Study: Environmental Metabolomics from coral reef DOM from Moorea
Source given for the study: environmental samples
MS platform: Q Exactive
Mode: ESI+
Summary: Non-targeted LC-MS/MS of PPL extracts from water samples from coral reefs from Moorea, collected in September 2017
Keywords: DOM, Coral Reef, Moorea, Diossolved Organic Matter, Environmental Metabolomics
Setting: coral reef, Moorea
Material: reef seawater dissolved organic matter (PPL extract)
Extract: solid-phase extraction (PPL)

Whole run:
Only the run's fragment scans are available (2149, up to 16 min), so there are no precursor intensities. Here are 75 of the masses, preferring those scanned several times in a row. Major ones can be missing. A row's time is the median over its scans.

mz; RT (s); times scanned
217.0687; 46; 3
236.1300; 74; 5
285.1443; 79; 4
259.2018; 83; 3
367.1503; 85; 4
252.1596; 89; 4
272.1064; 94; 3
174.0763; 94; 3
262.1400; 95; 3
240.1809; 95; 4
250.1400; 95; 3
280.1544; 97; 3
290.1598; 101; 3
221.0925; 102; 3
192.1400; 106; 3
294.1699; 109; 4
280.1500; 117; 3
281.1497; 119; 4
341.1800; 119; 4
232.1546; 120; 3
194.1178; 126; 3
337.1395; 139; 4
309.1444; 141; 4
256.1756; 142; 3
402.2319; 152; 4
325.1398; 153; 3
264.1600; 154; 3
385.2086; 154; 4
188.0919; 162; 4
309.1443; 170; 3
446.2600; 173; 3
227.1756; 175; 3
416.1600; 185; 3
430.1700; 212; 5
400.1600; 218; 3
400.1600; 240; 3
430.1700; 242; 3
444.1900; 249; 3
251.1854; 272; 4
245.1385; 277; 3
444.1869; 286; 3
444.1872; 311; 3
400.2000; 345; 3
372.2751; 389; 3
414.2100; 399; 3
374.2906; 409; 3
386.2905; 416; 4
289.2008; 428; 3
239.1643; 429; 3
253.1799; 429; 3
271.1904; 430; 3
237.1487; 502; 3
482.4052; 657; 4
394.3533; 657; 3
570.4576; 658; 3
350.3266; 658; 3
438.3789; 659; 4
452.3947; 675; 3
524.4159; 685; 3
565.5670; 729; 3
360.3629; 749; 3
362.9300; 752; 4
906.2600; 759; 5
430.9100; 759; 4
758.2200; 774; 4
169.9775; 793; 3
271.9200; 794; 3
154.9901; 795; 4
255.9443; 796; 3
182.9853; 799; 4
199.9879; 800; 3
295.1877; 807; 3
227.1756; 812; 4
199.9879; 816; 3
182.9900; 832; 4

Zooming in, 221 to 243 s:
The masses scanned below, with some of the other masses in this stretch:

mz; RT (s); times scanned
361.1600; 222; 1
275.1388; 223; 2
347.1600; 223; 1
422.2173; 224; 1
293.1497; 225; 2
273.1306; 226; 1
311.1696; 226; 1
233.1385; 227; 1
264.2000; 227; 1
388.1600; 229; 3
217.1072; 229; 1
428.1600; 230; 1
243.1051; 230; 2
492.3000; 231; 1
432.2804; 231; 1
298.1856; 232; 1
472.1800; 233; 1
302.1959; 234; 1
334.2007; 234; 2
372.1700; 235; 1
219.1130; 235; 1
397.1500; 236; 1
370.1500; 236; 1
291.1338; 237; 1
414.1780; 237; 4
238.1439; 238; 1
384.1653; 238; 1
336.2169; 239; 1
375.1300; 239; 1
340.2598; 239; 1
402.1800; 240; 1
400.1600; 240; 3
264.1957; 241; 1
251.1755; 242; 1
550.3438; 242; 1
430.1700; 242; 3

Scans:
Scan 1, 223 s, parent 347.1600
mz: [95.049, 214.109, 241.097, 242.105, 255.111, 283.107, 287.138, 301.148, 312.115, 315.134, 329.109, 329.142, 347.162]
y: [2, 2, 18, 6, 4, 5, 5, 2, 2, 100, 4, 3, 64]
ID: Tentatively COc1cc(-c2nc3c(n2O)C(=O)CC(C)(C)C3)cc(OC)c1OC or a related isomer (C18H22N2O5, [M+H]+). (p = 0.51).
Annotated peaks: 241.097 = C14H13N2O2+ (loss of C4H10O3); 315.134 = C17H19N2O4+ (loss of CH4O); 347.162 = precursor

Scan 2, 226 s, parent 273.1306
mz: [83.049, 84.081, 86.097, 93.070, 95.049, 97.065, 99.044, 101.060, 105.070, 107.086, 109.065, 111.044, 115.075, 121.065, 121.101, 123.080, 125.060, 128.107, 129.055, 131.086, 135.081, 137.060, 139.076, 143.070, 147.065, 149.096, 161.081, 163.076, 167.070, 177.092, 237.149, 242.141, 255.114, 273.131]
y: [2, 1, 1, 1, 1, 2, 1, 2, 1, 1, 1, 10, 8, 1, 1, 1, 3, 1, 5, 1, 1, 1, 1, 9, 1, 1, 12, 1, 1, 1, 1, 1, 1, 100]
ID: Likely formula C11H22O6 ([M+Na]+, ion C11H22NaO6+). This ion alone may not settle the call. (p = 0.83).
Annotated peaks: 83.049 = C5H7O+; 93.070 = C7H9+; 95.049 = C6H7O+; 97.065 = C6H9O+; 99.044 = C5H7O2+; 101.060 = C5H9O2+ (loss of C6H13NaO4); 105.070 = C8H9+; 107.086 = C8H11+; 109.065 = C7H9O+; 111.044 = C6H7O2+; 115.075 = C6H11O2+ (loss of C5H11NaO4); 121.065 = C8H9O+; 121.101 = C9H13+; 123.080 = C8H11O+; 125.060 = C7H9O2+; 129.055 = C6H9O3+; 131.086 = C10H11+; 135.081 = C9H11O+; 137.060 = C8H9O2+; 139.076 = C8H11O2+; 143.070 = C7H11O3+; 147.065 = C6H11O4+ (loss of C5H11NaO2); 149.096 = C10H13O+; 161.081 = C7H13O4+ (loss of C4H9NaO2); 163.076 = C10H11O2+; 167.070 = C9H11O3+; 177.092 = C11H13O2+; 273.131 = precursor

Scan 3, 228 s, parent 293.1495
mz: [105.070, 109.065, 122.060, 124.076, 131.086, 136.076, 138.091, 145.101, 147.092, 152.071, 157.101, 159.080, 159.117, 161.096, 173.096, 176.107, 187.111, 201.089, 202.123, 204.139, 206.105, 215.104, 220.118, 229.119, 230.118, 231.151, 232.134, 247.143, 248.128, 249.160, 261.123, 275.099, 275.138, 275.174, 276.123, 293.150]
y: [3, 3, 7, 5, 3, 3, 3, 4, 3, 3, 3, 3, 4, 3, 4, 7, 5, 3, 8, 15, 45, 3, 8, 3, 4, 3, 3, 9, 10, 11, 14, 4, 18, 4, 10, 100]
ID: The ion is C15H21N2O4+. (p = 0.99).
Annotated peaks: 105.070 = C8H9+ (loss of C7H12N2O4); 109.065 = C7H9O+ (loss of C8H12N2O3); 122.060 = C7H8NO+ (loss of C8H13NO3); 124.076 = C7H10NO+ (loss of C8H11NO3); 131.086 = C10H11+ (loss of C5H10N2O4); 136.076 = C8H10NO+ (loss of C7H11NO3); 138.091 = C8H12NO+ (loss of C7H9NO3); 145.101 = C11H13+ (loss of C4H8N2O4); 147.092 = C9H11N2+ (loss of C6H10O4); 152.071 = C8H10NO2+ (loss of C7H11NO2); 157.101 = C12H13+ (loss of C3H8N2O4); 159.080 = C11H11O+ (loss of C4H10N2O3); 159.117 = C12H15+ (loss of C3H6N2O4); 161.096 = C11H13O+ (loss of C4H8N2O3); 173.096 = C12H13O+ (loss of C3H8N2O3); 176.107 = C11H14NO+ (loss of C4H7NO3); 187.111 = C13H15O+ (loss of C2H6N2O3); 202.123 = C13H16NO+ (loss of C2H5NO3); 204.139 = C13H18NO+ (loss of C2H3NO3); 206.105 = C11H14N2O2+•; 229.119 = C10H17N2O4+ (loss of C5H4); 230.118 = C14H16NO2+ (loss of CH5NO2); 232.134 = C14H18NO2+ (loss of CH3NO2); 247.143 = C14H19N2O2+ (loss of CH2O2); 248.128 = C14H18NO3+ (loss of CH3NO); 249.160 = C14H21N2O2+ (loss of CO2); 261.123 = C14H17N2O3+ (loss of CH4O); 276.123 = C15H18NO4+ (loss of NH3); 293.150 = precursor

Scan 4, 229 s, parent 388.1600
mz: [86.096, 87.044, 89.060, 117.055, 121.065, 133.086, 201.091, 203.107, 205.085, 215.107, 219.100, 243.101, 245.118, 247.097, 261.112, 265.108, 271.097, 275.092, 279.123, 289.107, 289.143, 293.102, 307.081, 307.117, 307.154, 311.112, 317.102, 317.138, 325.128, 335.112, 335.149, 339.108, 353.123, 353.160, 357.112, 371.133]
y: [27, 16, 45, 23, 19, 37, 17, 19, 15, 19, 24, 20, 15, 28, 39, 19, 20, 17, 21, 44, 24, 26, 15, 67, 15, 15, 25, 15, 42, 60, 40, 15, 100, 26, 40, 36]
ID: The ion is C17H26NO9+. (p = 1.00). Likely class: Prenol lipids.
Annotated peaks: 87.044 = C4H7O2+; 89.060 = C4H9O2+; 117.055 = C5H9O3+; 121.065 = C8H9O+; 133.086 = C6H13O3+; 201.091 = C13H13O2+; 203.107 = C13H15O2+ (loss of C4H11NO7); 205.085 = C12H13O3+ (loss of C5H13NO6); 215.107 = C14H15O2+; 243.101 = C15H15O3+; 245.118 = C15H17O3+; 247.097 = C14H15O4+; 261.112 = C15H17O4+; 265.108 = C14H17O5+ (loss of C3H9NO4); 271.097 = C16H15O4+; 275.092 = C15H15O5+; 279.123 = C15H19O5+ (loss of C2H7NO4); 289.107 = C16H17O5+; 293.102 = C15H17O6+; 307.081 = C15H15O7+; 307.117 = C16H19O6+; 317.102 = C17H17O6+; 325.128 = C16H21O7+ (loss of CH5NO2); 335.112 = C17H19O7+ (loss of 2 H2O + NH3); 339.108 = C16H19O8+; 353.123 = C17H21O8+ (loss of H2O + NH3); 371.133 = C17H23O9+ (loss of NH3)

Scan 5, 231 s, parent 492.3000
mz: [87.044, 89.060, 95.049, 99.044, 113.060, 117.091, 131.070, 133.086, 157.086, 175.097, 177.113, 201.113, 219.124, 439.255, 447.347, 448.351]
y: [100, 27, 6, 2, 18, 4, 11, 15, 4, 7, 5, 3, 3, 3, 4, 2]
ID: Tentatively OCCOCCOCCOCCOCCOOCCOCCOCCOCCOCCO or a related isomer (C20H42O12, [M+NH4]+). (p = 0.52). Likely class: Organooxygen compounds.
Annotated peaks: 87.044 = C4H7O2+; 89.060 = C4H9O2+; 95.049 = C6H7O+; 113.060 = C6H9O2+; 131.070 = C6H11O3+; 133.086 = C6H13O3+; 157.086 = C8H13O3+; 175.097 = C8H15O4+; 177.113 = C8H17O4+
Structure candidates for C20H42O12 [M+NH4]+, most likely first: 0.20 OCCOCCOCCOCCOCCOOCCOCCOCCOCCOCCO; 0.80 something else

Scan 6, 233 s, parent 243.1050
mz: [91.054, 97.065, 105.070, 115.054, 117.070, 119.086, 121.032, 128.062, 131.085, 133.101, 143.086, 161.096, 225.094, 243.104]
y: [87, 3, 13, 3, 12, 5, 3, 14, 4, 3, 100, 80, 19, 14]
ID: The ion is C12H19O3S+. (p = 0.91). Likely class: Benzene and substituted derivatives.
Annotated peaks: 91.054 = C7H7+ (loss of C5H12O3S); 105.070 = C8H9+ (loss of C4H10O3S); 117.070 = C9H9+; 119.086 = C9H11+ (loss of C3H8O3S); 128.062 = C10H8+•; 131.085 = C10H11+; 143.086 = C11H11+; 161.096 = C11H13O+; 225.094 = C12H17O2S+ (loss of H2O); 243.104 = precursor

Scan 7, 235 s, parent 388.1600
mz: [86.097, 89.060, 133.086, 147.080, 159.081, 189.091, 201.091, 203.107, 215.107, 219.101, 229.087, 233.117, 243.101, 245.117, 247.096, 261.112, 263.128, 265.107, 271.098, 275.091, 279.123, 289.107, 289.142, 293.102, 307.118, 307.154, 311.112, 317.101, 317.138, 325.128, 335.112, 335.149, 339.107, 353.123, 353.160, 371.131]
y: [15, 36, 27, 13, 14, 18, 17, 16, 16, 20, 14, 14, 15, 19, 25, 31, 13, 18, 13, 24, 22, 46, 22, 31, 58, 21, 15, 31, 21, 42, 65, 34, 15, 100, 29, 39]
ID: Likely formula C17H22O9 ([M+NH4]+, ion C17H26NO9+). (p = 0.96). Likely class: Prenol lipids.
Annotated peaks: 89.060 = C4H9O2+; 133.086 = C6H13O3+; 147.080 = C10H11O+; 159.081 = C11H11O+; 189.091 = C12H13O2+ (loss of C5H13NO7); 201.091 = C13H13O2+; 203.107 = C13H15O2+ (loss of C4H11NO7); 215.107 = C14H15O2+; 219.101 = C13H15O3+ (loss of C4H11NO6); 229.087 = C14H13O3+; 233.117 = C14H17O3+ (loss of C3H9NO6); 243.101 = C15H15O3+; 245.117 = C15H17O3+; 247.096 = C14H15O4+; 261.112 = C15H17O4+; 263.128 = C15H19O4+ (loss of C2H7NO5); 265.107 = C14H17O5+ (loss of C3H9NO4); 275.091 = C15H15O5+; 279.123 = C15H19O5+ (loss of C2H7NO4); 289.107 = C16H17O5+; 293.102 = C15H17O6+; 307.118 = C16H19O6+; 311.112 = C15H19O7+ (loss of C2H7NO2); 317.101 = C17H17O6+; 325.128 = C16H21O7+ (loss of CH5NO2); 335.112 = C17H19O7+ (loss of 2 H2O + NH3); 353.123 = C17H21O8+ (loss of H2O + NH3)

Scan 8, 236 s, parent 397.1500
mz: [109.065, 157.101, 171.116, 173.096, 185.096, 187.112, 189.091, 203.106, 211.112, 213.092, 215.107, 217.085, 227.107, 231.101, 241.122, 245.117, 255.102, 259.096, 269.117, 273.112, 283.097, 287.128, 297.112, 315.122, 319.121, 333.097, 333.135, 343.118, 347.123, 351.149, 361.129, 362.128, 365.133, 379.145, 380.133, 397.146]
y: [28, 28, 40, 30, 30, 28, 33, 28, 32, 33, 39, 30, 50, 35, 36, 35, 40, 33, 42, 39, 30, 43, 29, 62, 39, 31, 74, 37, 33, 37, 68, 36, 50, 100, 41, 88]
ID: Losses from the precursor: 2 H2O to 361.129, 3 H2O to 343.118, CH2O2 + H2O to 333.135. By mass alone: 157.101 C12H13+, 109.065 C7H9O+. Formula: undetermined. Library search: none.

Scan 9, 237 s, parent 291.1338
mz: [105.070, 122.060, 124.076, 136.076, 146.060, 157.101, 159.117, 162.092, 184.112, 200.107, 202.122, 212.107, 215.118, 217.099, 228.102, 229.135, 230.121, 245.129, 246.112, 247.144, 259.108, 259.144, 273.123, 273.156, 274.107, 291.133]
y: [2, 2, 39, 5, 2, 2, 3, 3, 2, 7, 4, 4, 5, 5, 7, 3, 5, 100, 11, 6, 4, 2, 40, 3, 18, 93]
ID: The ion is C15H19N2O4+. (p = 1.00).
Annotated peaks: 124.076 = C7H10NO+ (loss of C8H9NO3); 136.076 = C8H10NO+ (loss of C7H9NO3); 200.107 = C13H14NO+ (loss of C2H5NO3); 212.107 = C14H14NO+ (loss of CH5NO3); 215.118 = C13H15N2O+ (loss of C2H4O3); 228.102 = C14H14NO2+ (loss of CH5NO2); 245.129 = C14H17N2O2+ (loss of CH2O2); 246.112 = C14H16NO3+ (loss of CH3NO); 247.144 = C14H19N2O2+ (loss of CO2); 273.123 = C15H17N2O3+ (loss of H2O); 274.107 = C15H16NO4+ (loss of NH3); 291.133 = precursor

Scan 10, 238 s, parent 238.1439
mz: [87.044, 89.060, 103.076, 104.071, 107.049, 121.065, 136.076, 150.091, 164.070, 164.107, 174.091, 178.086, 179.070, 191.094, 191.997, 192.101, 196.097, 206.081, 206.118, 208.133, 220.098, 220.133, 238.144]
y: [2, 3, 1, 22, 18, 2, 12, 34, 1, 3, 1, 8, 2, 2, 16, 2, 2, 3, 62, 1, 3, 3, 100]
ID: The ion is C13H20NO3+. (p = 0.99).
Annotated peaks: 104.071 = C4H10NO2+ (loss of C9H10O); 107.049 = C7H7O+ (loss of C6H13NO2); 136.076 = C8H10NO+ (loss of C5H10O2); 150.091 = C9H12NO+ (loss of C4H8O2); 164.107 = C10H14NO+ (loss of C3H6O2); 178.086 = C10H12NO2+ (loss of C3H8O); 206.118 = C12H16NO2+ (loss of CH4O); 220.133 = C13H18NO2+ (loss of H2O); 238.144 = precursor

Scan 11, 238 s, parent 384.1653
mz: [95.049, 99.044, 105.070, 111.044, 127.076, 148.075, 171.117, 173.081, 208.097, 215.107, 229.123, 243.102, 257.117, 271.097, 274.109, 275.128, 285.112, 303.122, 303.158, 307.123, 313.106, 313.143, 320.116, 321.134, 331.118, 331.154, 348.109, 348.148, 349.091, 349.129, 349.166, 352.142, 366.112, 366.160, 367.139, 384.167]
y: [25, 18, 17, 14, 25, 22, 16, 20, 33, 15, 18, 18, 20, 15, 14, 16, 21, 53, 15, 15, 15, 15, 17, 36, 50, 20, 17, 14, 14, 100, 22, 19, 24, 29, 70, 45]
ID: The ion is C18H26NO8+. (p = 1.00).
Annotated peaks: 95.049 = C6H7O+; 99.044 = C5H7O2+; 105.070 = C8H9+; 111.044 = C6H7O2+; 127.076 = C7H11O2+; 171.117 = C13H15+; 173.081 = C8H13O4+; 208.097 = C11H14NO3+ (loss of C7H12O5); 215.107 = C14H15O2+ (loss of C4H11NO6); 229.123 = C15H17O2+ (loss of C3H9NO6); 243.102 = C15H15O3+; 257.117 = C16H17O3+; 271.097 = C16H15O4+; 275.128 = C16H19O4+ (loss of C2H7NO4); 285.112 = C17H17O4+; 303.122 = C17H19O5+; 313.106 = C18H17O5+; 321.134 = C17H21O6+ (loss of CH5NO2); 331.118 = C18H19O6+ (loss of 2 H2O + NH3); 349.129 = C18H21O7+ (loss of H2O + NH3); 367.139 = C18H23O8+ (loss of NH3); 384.167 = precursor

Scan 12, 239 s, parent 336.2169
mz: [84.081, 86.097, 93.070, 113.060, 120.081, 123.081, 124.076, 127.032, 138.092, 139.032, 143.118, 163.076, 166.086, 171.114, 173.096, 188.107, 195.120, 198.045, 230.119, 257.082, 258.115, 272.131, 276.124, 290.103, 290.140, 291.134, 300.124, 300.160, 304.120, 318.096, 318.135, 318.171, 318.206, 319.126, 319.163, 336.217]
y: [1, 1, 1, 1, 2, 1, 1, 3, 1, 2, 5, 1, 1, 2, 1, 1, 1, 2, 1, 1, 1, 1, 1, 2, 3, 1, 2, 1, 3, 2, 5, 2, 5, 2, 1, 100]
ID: The ion is C19H30NO4+. A better scan would help confirm this.

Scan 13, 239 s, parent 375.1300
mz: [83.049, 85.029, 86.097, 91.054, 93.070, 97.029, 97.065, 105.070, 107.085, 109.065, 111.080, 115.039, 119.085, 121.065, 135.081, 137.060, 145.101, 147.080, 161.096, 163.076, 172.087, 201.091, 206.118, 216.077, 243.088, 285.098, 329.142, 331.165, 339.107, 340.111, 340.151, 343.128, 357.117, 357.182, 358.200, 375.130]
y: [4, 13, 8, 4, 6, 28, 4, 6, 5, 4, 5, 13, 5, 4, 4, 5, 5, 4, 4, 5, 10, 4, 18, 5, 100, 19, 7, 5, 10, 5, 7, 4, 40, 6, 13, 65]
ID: Likely formula C17H18N4O6 ([M+H]+, ion C17H19N4O6+). (p = 0.92).
Annotated peaks: 83.049 = C5H7O+; 85.029 = C4H5O2+; 86.097 = C5H12N+; 91.054 = C7H7+; 93.070 = C7H9+; 97.029 = C5H5O2+; 97.065 = C6H9O+; 105.070 = C8H9+; 107.085 = C8H11+; 109.065 = C7H9O+; 111.080 = C7H11O+; 115.039 = C5H7O3+; 119.085 = C9H11+; 121.065 = C8H9O+; 135.081 = C9H11O+; 137.060 = C8H9O2+; 145.101 = C11H13+; 147.080 = C10H11O+; 161.096 = C11H13O+; 163.076 = C10H11O2+; 172.087 = C10H10N3+; 201.091 = C13H13O2+ (loss of C4H6N4O4); 206.118 = C12H16NO2+ (loss of C5H3N3O4); 216.077 = C11H10N3O2+ (loss of C6H9NO4); 243.088 = C12H11N4O2+ (loss of C5H8O4); 285.098 = C14H13N4O3+ (loss of C3H6O3); 375.130 = precursor

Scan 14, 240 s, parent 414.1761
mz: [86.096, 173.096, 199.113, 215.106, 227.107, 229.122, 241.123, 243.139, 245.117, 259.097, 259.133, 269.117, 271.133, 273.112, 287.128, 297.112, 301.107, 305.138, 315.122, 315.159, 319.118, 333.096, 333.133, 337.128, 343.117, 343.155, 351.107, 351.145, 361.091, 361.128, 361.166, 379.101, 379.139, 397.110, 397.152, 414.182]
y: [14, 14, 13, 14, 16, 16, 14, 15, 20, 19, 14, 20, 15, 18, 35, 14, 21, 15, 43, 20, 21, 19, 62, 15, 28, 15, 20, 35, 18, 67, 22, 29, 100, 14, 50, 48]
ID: Likely formula C19H24O9 ([M+NH4]+, ion C19H28NO9+). (p = 0.97).
Annotated peaks: 173.096 = C12H13O+; 199.113 = C14H15O+; 215.106 = C14H15O2+ (loss of C5H13NO7); 227.107 = C15H15O2+; 229.122 = C15H17O2+ (loss of C4H11NO7); 241.123 = C16H17O2+; 243.139 = C16H19O2+ (loss of C3H9NO7); 245.117 = C15H17O3+ (loss of C4H11NO6); 259.133 = C16H19O3+ (loss of C3H9NO6); 269.117 = C17H17O3+; 271.133 = C17H19O3+; 273.112 = C16H17O4+; 287.128 = C17H19O4+; 297.112 = C18H17O4+; 301.107 = C17H17O5+; 305.138 = C17H21O5+ (loss of C2H7NO4); 315.122 = C18H19O5+; 319.118 = C17H19O6+; 333.133 = C18H21O6+; 337.128 = C17H21O7+ (loss of C2H7NO2); 343.117 = C19H19O6+; 351.107 = C17H19O8+; 351.145 = C18H23O7+ (loss of CH5NO2); 361.128 = C19H21O7+ (loss of 2 H2O + NH3); 379.139 = C19H23O8+ (loss of H2O + NH3)

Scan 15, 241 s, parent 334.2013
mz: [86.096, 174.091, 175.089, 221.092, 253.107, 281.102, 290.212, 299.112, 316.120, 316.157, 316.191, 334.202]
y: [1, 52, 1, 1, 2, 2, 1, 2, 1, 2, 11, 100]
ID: Likely formula C19H27NO4 ([M+H]+, ion C19H28NO4+). (p = 0.77).
Annotated peaks: 174.091 = C11H12NO+ (loss of C8H16O3); 316.191 = C19H26NO3+ (loss of H2O); 334.202 = precursor

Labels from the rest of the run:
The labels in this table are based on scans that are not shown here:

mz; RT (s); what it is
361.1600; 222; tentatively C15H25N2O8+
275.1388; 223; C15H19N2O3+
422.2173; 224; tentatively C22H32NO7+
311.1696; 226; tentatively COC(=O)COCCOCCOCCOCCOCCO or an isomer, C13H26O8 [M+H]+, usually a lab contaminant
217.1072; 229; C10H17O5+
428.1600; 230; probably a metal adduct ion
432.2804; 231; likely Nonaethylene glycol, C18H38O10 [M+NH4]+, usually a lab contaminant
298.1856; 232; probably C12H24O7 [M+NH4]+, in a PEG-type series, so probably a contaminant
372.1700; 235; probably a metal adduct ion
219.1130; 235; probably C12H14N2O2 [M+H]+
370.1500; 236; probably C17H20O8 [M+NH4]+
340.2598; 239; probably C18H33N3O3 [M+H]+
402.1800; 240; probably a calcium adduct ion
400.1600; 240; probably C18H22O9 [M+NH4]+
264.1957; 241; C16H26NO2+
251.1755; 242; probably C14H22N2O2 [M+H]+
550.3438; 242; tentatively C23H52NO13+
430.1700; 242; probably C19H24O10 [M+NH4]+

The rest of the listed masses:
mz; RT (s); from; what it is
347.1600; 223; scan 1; tentatively COc1cc(-c2nc3c(n2O)C(=O)CC(C)(C)C3)cc(OC)c1OC or an isomer, C18H22N2O5 [M+H]+
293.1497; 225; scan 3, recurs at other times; C15H21N2O4+ (perhaps background, or a peak's tail)
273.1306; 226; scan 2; probably C11H22O6 [M+Na]+
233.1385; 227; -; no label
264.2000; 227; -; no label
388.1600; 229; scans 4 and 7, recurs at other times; probably C17H22O9 [M+NH4]+ (perhaps background, or a peak's tail)
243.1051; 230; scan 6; C12H19O3S+
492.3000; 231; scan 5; tentatively OCCOCCOCCOCCOCCOOCCOCCOCCOCCOCCO or an isomer, C20H42O12 [M+NH4]+, usually a lab contaminant
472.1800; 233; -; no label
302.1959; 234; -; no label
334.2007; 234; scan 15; probably C19H27NO4 [M+H]+
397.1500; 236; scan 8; no label
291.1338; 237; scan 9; C15H19N2O4+
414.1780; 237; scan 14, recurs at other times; probably C19H24O9 [M+NH4]+ (perhaps background, or a peak's tail)
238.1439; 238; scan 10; C13H20NO3+
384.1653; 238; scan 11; C18H26NO8+
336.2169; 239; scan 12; probably C19H30NO4+
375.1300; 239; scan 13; probably C17H18N4O6 [M+H]+